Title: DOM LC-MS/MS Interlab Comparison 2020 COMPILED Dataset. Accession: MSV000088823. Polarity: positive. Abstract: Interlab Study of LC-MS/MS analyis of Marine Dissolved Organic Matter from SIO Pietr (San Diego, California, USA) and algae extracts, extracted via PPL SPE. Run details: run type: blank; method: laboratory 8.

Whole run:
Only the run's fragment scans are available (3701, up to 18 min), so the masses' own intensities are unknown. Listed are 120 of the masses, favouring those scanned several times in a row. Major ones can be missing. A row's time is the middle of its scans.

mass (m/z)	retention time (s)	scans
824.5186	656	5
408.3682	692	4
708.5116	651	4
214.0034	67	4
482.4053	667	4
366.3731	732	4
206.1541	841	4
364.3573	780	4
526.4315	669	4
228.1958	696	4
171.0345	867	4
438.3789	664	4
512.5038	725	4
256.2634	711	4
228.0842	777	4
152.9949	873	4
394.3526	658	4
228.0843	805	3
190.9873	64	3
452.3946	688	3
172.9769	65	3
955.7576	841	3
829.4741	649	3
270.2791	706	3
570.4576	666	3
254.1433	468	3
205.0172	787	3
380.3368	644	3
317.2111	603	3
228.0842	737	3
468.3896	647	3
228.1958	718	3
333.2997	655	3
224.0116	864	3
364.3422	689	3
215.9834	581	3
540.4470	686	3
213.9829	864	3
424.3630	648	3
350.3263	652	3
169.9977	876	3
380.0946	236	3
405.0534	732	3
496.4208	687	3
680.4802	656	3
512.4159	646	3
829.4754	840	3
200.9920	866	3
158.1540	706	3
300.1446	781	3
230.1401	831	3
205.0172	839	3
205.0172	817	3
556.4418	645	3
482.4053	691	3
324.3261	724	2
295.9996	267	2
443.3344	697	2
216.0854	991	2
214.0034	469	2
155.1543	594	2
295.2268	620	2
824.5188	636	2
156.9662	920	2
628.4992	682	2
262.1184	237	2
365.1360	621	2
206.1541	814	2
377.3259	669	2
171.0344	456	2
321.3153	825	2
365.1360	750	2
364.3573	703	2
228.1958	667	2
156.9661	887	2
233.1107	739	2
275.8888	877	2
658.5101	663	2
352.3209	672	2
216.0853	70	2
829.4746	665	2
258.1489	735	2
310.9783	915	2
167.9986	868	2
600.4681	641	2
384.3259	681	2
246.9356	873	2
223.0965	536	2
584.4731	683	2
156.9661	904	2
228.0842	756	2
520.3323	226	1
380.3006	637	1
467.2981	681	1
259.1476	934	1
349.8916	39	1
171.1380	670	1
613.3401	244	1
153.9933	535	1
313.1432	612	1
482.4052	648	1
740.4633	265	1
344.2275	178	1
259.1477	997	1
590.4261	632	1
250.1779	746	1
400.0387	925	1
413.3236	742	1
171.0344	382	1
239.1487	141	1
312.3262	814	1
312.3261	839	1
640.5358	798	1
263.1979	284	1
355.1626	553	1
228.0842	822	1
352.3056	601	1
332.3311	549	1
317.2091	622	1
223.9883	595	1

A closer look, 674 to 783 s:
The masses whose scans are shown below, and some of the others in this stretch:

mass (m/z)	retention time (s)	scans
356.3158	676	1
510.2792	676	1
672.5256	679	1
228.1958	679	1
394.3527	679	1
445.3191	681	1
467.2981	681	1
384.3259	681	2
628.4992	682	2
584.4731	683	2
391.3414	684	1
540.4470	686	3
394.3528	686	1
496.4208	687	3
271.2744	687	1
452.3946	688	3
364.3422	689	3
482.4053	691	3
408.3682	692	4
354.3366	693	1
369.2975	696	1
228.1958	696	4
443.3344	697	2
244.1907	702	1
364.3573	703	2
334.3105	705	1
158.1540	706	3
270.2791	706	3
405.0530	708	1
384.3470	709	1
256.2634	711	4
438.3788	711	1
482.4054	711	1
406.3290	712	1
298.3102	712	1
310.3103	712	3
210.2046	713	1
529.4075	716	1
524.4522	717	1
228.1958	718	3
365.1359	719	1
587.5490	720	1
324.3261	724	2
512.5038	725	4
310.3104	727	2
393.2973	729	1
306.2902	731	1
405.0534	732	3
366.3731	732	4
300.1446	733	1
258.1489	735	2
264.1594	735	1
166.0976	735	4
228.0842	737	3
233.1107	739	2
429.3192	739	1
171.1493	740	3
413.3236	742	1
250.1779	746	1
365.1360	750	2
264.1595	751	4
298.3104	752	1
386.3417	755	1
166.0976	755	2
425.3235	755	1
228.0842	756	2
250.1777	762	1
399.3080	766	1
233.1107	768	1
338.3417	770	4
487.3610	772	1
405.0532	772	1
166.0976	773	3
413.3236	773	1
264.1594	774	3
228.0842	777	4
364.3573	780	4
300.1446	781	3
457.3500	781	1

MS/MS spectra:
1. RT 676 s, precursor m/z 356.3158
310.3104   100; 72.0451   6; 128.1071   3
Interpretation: Fragment formulas: 310.3104 C20H40NO+, 72.0451 C3H6NO+. Likely formula C21H41NO3 ([M+H]+, ion C21H42NO3+).

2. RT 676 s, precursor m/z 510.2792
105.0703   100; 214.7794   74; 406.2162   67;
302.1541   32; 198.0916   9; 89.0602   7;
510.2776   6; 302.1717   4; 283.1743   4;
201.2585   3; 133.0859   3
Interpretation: No confident formula. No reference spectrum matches.

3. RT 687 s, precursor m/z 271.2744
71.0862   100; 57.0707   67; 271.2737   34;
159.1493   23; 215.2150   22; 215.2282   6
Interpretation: Likely formula C16H34N2O ([M+H]+, ion C16H35N2O+). Likely class: Organonitrogen compounds.
Candidates for C16H34N2O [M+H]+, with the chance of each: N,N-dioctylnitrous amide, CCCCCCCCN(CCCCCCCC)N=O 0.39; N,N-bis(2-ethylhexyl)nitrous amide, CCCCC(CC)CN(CC(CC)CCCC)N=O 0.11; something else 0.50

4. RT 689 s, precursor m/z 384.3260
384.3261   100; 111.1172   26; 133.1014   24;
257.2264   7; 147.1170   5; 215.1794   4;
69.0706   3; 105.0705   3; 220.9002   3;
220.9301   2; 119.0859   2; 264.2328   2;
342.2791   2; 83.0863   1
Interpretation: Composition C26H42NO+; not identified further.

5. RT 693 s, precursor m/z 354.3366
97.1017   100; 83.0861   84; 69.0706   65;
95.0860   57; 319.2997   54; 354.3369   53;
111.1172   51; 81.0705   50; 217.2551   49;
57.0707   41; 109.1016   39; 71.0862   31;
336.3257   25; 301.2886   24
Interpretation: Composition C22H44NO2+; not identified further.

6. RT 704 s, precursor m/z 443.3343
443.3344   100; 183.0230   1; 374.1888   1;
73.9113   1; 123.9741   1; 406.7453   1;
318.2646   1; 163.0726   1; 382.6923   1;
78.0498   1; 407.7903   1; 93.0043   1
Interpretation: Best ion formula, uncertain: C23H48NaO6+. Another ion of the same compound would help confirm this.

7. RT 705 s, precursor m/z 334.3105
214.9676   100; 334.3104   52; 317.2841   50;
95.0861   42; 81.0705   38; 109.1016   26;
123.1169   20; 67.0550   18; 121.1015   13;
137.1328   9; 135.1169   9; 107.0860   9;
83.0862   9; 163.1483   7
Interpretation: Precursor loses NH3 to 317.2841. Fragments: 317.2841 C22H37O+, 95.0861 C7H11+, 81.0705 C6H9+. Best ion formula, uncertain: C22H40NO+.

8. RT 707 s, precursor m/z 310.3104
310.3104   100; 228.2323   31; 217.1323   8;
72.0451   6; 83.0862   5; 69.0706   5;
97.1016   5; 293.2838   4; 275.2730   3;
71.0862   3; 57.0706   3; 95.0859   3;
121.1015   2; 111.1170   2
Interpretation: Composition C20H40NO+; not identified further. May be an in-source fragment.

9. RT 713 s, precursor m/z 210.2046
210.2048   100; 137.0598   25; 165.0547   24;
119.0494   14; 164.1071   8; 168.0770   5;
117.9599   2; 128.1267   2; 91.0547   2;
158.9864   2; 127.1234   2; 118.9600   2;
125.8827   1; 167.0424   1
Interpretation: No confident formula. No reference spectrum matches.

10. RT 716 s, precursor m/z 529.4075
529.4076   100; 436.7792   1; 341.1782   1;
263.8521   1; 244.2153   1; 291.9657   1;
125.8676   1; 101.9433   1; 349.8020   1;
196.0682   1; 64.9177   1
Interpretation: Composition C28H58NaO7+; not identified further. Another ion of the same compound would help confirm this.

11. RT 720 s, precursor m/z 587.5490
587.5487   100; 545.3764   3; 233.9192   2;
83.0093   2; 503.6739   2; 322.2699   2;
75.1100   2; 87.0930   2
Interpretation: Composition C36H72N2NaO2+; not identified further. Another ion of the same compound would help confirm this.

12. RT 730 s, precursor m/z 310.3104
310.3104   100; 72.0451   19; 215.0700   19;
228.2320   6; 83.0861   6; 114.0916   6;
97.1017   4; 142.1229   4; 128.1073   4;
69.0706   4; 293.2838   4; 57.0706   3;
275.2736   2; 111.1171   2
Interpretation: Composition C20H40NO+; not identified further. May be an in-source fragment.

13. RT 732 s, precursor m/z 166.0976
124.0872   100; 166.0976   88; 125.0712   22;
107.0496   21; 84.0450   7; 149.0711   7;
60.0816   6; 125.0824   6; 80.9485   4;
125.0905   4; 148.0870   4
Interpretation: Likely formula C8H11N3O ([M+H]+, ion C8H12N3O+).
Candidates for C8H11N3O [M+H]+, with the chance of each: N-(2,5-dimethylpyrimidin-4-yl)acetamide, CC(=O)Nc1nc(C)ncc1C (in silico) 0.09; CC(=O)Nc1cnc(C)nc1C (in silico) 0.04; CC(=O)Nc1nc(C)cnc1C (in silico) 0.04; something else 0.83

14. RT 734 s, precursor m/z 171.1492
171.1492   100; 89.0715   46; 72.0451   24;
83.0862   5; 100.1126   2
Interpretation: Fragments: 89.0715 C3H9N2O+, 83.0862 C6H11+, 72.0451 C3H6NO+. Likely formula C9H18N2O ([M+H]+, ion C9H19N2O+).
Candidates for C9H18N2O [M+H]+, with the chance of each: 3-Cyclohexyl-1,1-dimethylurea, CN(C)C(=O)NC1CCCCC1 0.28; something else 0.72

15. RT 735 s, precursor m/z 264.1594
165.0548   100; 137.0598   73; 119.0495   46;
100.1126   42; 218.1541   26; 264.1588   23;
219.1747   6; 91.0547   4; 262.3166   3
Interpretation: Fragment formulas: 165.0548 C9H9O3+, 137.0598 C8H9O2+, 119.0495 C8H7O+, 100.1126 C6H14N+. Likely formula C15H21NO3 ([M+H]+, ion C15H22NO3+).
Candidates for C15H21NO3 [M+H]+, with the chance of each: 2-(cyclohexylamino)-2-(4-hydroxyphenyl)propanoic acid, CC(NC1CCCCC1)(C(=O)O)c1ccc(O)cc1 0.21; something else 0.79

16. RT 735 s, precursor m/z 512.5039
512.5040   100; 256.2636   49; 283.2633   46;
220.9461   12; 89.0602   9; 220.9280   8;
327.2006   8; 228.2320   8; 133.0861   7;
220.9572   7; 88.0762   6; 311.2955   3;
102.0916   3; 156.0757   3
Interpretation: Assigned product ions: 283.2633 C18H35O2+, 256.2636 C16H34NO+. Composition C32H66NO3+; not identified further.
Candidates for C32H65NO3 [M+H]+, with the chance of each: 2-[dodecyl(2-hydroxyethyl)amino]ethyl hexadecanoate, CCCCCCCCCCCCCCCC(=O)OCCN(CCO)CCCCCCCCCCCC 0.14; something else 0.86

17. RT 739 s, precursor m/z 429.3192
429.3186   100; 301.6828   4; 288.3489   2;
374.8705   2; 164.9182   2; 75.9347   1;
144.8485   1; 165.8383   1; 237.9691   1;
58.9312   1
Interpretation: Best ion formula, uncertain: C22H46NaO6+. Another ion of the same compound would help confirm this.

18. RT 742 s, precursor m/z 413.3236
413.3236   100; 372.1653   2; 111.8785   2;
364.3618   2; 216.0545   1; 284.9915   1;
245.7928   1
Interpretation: Composition C22H46NaO5+; not identified further. Another ion of the same compound would help confirm this.

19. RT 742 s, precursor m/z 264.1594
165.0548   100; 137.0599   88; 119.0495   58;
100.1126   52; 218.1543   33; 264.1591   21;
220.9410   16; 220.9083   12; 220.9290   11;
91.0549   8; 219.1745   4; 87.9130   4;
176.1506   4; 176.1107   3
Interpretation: Fragment formulas: 165.0548 C9H9O3+, 137.0599 C8H9O2+, 119.0495 C8H7O+, 100.1126 C6H14N+. Likely formula C15H21NO3 ([M+H]+, ion C15H22NO3+).
Candidates for C15H21NO3 [M+H]+, with the chance of each: 2-(cyclohexylamino)-2-(4-hydroxyphenyl)propanoic acid, CC(NC1CCCCC1)(C(=O)O)c1ccc(O)cc1 0.21; something else 0.79

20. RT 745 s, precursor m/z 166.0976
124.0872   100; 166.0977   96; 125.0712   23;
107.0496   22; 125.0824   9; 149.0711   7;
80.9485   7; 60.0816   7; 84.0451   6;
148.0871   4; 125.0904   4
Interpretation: Peaks explained: 125.0712 C6H9N2O+, 124.0872 C6H10N3+. Likely formula C8H11N3O ([M+H]+, ion C8H12N3O+).
Candidates for C8H11N3O [M+H]+, with the chance of each: N-(2,5-dimethylpyrimidin-4-yl)acetamide, CC(=O)Nc1nc(C)ncc1C (in silico) 0.09; CC(=O)Nc1cnc(C)nc1C (in silico) 0.04; CC(=O)Nc1nc(C)cnc1C (in silico) 0.04; something else 0.83

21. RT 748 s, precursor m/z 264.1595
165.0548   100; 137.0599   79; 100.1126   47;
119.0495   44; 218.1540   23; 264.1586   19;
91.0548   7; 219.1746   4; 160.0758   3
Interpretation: Peaks explained: 165.0548 C9H9O3+, 137.0599 C8H9O2+. Likely formula C15H21NO3 ([M+H]+, ion C15H22NO3+).
Candidates for C15H21NO3 [M+H]+, with the chance of each: 2-(cyclohexylamino)-2-(4-hydroxyphenyl)propanoic acid, CC(NC1CCCCC1)(C(=O)O)c1ccc(O)cc1 0.21; something else 0.79

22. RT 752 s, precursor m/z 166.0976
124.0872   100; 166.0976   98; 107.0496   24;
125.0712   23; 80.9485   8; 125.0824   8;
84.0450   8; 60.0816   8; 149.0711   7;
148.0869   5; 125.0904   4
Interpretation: Likely formula C8H11N3O ([M+H]+, ion C8H12N3O+).
Candidates for C8H11N3O [M+H]+, with the chance of each: N-(2,5-dimethylpyrimidin-4-yl)acetamide, CC(=O)Nc1nc(C)ncc1C (in silico) 0.09; CC(=O)Nc1cnc(C)nc1C (in silico) 0.04; CC(=O)Nc1nc(C)cnc1C (in silico) 0.04; something else 0.83

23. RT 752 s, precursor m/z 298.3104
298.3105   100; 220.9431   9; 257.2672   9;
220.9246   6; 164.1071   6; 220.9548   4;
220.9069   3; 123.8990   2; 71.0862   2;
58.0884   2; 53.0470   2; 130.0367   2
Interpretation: Best ion formula, uncertain: C19H40NO+.

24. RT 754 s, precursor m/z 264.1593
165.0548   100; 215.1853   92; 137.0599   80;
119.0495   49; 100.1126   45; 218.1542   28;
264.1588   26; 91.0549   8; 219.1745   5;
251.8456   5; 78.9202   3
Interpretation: Fragments: 218.1542 C14H20NO+, 165.0548 C9H9O3+, 137.0599 C8H9O2+, 119.0495 C8H7O+, 100.1126 C6H14N+, 91.0549 C7H7+. Likely formula C15H21NO3 ([M+H]+, ion C15H22NO3+).
Candidates for C15H21NO3 [M+H]+, with the chance of each: 2-(cyclohexylamino)-2-(4-hydroxyphenyl)propanoic acid, CC(NC1CCCCC1)(C(=O)O)c1ccc(O)cc1 0.21; something else 0.79

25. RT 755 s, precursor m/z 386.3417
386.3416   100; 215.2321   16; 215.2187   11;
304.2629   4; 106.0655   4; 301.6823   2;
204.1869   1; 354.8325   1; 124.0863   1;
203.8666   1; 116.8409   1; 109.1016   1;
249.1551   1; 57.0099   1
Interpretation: No confident formula. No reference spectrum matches.

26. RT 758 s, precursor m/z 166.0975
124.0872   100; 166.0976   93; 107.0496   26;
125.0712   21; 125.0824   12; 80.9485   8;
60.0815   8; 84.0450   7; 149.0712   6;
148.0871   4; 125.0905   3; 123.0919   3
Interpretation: Likely formula C8H11N3O ([M+H]+, ion C8H12N3O+).
Candidates for C8H11N3O [M+H]+, with the chance of each: N-(2,5-dimethylpyrimidin-4-yl)acetamide, CC(=O)Nc1nc(C)ncc1C (in silico) 0.09; CC(=O)Nc1cnc(C)nc1C (in silico) 0.04; CC(=O)Nc1nc(C)cnc1C (in silico) 0.04; something else 0.83

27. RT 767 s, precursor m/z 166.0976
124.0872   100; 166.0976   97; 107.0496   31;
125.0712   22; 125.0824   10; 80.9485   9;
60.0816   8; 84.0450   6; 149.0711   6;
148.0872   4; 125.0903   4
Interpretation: Likely formula C8H11N3O ([M+H]+, ion C8H12N3O+).
Candidates for C8H11N3O [M+H]+, with the chance of each: N-(2,5-dimethylpyrimidin-4-yl)acetamide, CC(=O)Nc1nc(C)ncc1C (in silico) 0.09; CC(=O)Nc1cnc(C)nc1C (in silico) 0.04; CC(=O)Nc1nc(C)cnc1C (in silico) 0.04; something else 0.83

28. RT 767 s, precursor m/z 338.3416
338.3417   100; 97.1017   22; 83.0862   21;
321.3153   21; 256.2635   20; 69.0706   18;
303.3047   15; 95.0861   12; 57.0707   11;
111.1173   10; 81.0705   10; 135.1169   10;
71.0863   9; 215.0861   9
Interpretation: Lipid FA 22:1 amide (C22H43NO, [M+H]+); chains and positions are not fixed.

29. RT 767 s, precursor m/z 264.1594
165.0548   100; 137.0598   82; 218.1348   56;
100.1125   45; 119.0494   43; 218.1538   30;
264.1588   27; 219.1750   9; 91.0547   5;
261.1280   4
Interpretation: Likely formula C15H21NO3 ([M+H]+, ion C15H22NO3+).
Candidates for C15H21NO3 [M+H]+, with the chance of each: 2-(cyclohexylamino)-2-(4-hydroxyphenyl)propanoic acid, CC(NC1CCCCC1)(C(=O)O)c1ccc(O)cc1 0.21; something else 0.79

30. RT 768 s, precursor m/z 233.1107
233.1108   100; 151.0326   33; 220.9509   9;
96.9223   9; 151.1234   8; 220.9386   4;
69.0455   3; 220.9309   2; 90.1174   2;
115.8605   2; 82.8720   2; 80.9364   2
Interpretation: Likely formula C13H16N2S ([M+H]+, ion C13H17N2S+). This scan alone may not settle the call.
Candidates for C13H16N2S [M+H]+, with the chance of each: N-Cyclohexyl-1,3-benzothiazol-2-amine, c1ccc2sc(NC3CCCCC3)nc2c1 0.16; something else 0.84

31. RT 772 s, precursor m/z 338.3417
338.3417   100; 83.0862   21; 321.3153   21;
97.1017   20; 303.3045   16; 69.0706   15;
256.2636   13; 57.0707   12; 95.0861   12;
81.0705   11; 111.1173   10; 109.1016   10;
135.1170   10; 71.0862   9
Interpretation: Assigned product ions: 321.3153 C22H41O+, 83.0862 C6H11+. Likely formula C22H43NO ([M+H]+, ion C22H44NO+).

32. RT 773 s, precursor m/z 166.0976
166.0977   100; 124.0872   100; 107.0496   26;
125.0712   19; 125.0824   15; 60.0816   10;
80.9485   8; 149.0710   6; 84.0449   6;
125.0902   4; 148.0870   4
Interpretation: Likely formula C8H11N3O ([M+H]+, ion C8H12N3O+).
Candidates for C8H11N3O [M+H]+, with the chance of each: N-(2,5-dimethylpyrimidin-4-yl)acetamide, CC(=O)Nc1nc(C)ncc1C (in silico) 0.09; CC(=O)Nc1cnc(C)nc1C (in silico) 0.04; CC(=O)Nc1nc(C)cnc1C (in silico) 0.04; something else 0.83

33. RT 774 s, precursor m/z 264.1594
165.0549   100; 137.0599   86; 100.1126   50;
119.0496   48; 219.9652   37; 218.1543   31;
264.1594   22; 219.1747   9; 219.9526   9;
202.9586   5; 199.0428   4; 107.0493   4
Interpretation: Peaks explained: 165.0549 C9H9O3+, 137.0599 C8H9O2+, 100.1126 C6H14N+. Likely formula C15H21NO3 ([M+H]+, ion C15H22NO3+).
Candidates for C15H21NO3 [M+H]+, with the chance of each: 2-(cyclohexylamino)-2-(4-hydroxyphenyl)propanoic acid, CC(NC1CCCCC1)(C(=O)O)c1ccc(O)cc1 0.21; something else 0.79

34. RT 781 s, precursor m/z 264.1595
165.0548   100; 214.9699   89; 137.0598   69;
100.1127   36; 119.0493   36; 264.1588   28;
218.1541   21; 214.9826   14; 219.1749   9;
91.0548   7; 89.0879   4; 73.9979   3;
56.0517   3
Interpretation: Likely formula C15H21NO3 ([M+H]+, ion C15H22NO3+).
Candidates for C15H21NO3 [M+H]+, with the chance of each: 2-(cyclohexylamino)-2-(4-hydroxyphenyl)propanoic acid, CC(NC1CCCCC1)(C(=O)O)c1ccc(O)cc1 0.21; something else 0.79

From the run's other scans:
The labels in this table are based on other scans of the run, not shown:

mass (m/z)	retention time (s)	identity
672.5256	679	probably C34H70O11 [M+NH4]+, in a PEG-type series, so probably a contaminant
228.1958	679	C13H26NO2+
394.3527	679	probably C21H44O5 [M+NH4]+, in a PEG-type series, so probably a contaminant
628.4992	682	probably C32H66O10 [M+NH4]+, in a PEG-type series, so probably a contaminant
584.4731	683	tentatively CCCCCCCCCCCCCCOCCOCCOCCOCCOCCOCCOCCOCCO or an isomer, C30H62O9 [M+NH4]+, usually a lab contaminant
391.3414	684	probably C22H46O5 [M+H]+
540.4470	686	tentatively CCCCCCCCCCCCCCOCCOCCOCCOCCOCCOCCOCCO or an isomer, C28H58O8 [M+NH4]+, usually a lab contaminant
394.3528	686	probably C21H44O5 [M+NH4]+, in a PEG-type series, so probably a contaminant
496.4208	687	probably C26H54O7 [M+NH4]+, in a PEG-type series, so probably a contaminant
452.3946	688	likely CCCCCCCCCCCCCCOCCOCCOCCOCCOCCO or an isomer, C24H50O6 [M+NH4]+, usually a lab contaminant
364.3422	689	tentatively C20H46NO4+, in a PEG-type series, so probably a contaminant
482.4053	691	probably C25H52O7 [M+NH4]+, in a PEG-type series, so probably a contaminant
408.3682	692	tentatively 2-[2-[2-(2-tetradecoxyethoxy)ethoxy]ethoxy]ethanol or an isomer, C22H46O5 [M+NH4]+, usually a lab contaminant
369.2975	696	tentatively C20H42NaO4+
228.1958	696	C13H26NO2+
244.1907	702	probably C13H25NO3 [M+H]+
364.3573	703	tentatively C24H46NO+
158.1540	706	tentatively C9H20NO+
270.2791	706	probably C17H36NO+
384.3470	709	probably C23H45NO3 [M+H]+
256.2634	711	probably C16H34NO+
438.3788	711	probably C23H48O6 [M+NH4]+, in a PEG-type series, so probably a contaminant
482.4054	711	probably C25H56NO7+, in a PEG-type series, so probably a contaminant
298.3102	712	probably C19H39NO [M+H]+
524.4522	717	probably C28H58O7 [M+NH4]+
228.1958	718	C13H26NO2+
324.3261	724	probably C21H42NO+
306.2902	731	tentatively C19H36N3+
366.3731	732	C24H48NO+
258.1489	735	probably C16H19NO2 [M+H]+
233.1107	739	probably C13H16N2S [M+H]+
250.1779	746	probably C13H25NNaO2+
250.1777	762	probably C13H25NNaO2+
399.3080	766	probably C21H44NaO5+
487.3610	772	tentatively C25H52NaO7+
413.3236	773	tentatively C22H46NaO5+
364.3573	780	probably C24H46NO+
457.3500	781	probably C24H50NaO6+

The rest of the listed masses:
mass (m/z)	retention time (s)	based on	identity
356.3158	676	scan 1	probably C21H41NO3 [M+H]+
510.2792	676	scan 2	no label
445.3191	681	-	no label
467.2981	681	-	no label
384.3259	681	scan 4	C26H42NO+
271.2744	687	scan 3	probably C16H34N2O [M+H]+
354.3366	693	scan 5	C22H44NO2+
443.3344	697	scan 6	tentatively C23H48NaO6+
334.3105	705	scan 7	tentatively C22H40NO+
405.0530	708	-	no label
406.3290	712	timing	probably [M+Na]+ of the molecule that gives 384.3470 (C23H45NO3)
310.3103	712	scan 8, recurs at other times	C20H40NO+ (perhaps background, or a peak's tail)
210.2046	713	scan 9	no label
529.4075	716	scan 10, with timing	probably [M+Na]+ of the molecule that gives 524.4522 (C28H58O7)
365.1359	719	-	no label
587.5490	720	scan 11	probably C36H72N2NaO2+
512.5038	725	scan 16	C32H66NO3+
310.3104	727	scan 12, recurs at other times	C20H40NO+ (perhaps background, or a peak's tail)
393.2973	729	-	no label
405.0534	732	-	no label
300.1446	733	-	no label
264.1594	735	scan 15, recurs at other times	probably C15H21NO3 [M+H]+ (perhaps background, or a peak's tail)
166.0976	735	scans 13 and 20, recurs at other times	probably C8H11N3O [M+H]+ (perhaps background, or a peak's tail)
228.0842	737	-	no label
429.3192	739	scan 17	tentatively C22H46NaO6+
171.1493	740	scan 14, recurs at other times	probably C9H18N2O [M+H]+ (perhaps background, or a peak's tail)
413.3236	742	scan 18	probably C22H46NaO5+
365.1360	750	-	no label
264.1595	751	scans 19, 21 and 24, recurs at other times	probably C15H21NO3 [M+H]+ (perhaps background, or a peak's tail)
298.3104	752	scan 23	tentatively C19H40NO+
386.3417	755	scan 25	no label
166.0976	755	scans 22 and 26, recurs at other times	probably C8H11N3O [M+H]+ (perhaps background, or a peak's tail)
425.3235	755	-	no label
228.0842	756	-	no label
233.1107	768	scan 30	probably C13H16N2S [M+H]+
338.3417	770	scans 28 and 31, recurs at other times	FA 22:1 amide, C22H43NO [M+H]+, usually a lab contaminant (perhaps background, or a peak's tail)
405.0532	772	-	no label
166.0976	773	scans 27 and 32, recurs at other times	probably C8H11N3O [M+H]+ (perhaps background, or a peak's tail)
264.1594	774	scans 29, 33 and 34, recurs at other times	probably C15H21NO3 [M+H]+ (perhaps background, or a peak's tail)
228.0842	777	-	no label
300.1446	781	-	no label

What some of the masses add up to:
- At 709 s, 2 masses probably come from one molecule, C23H45NO3: 384.3470 [M+H]+ and 406.3290 [M+Na]+.
- At 717 s, 2 masses probably come from one molecule, C28H58O7: 524.4522 [M+NH4]+ and 529.4075 [M+Na]+.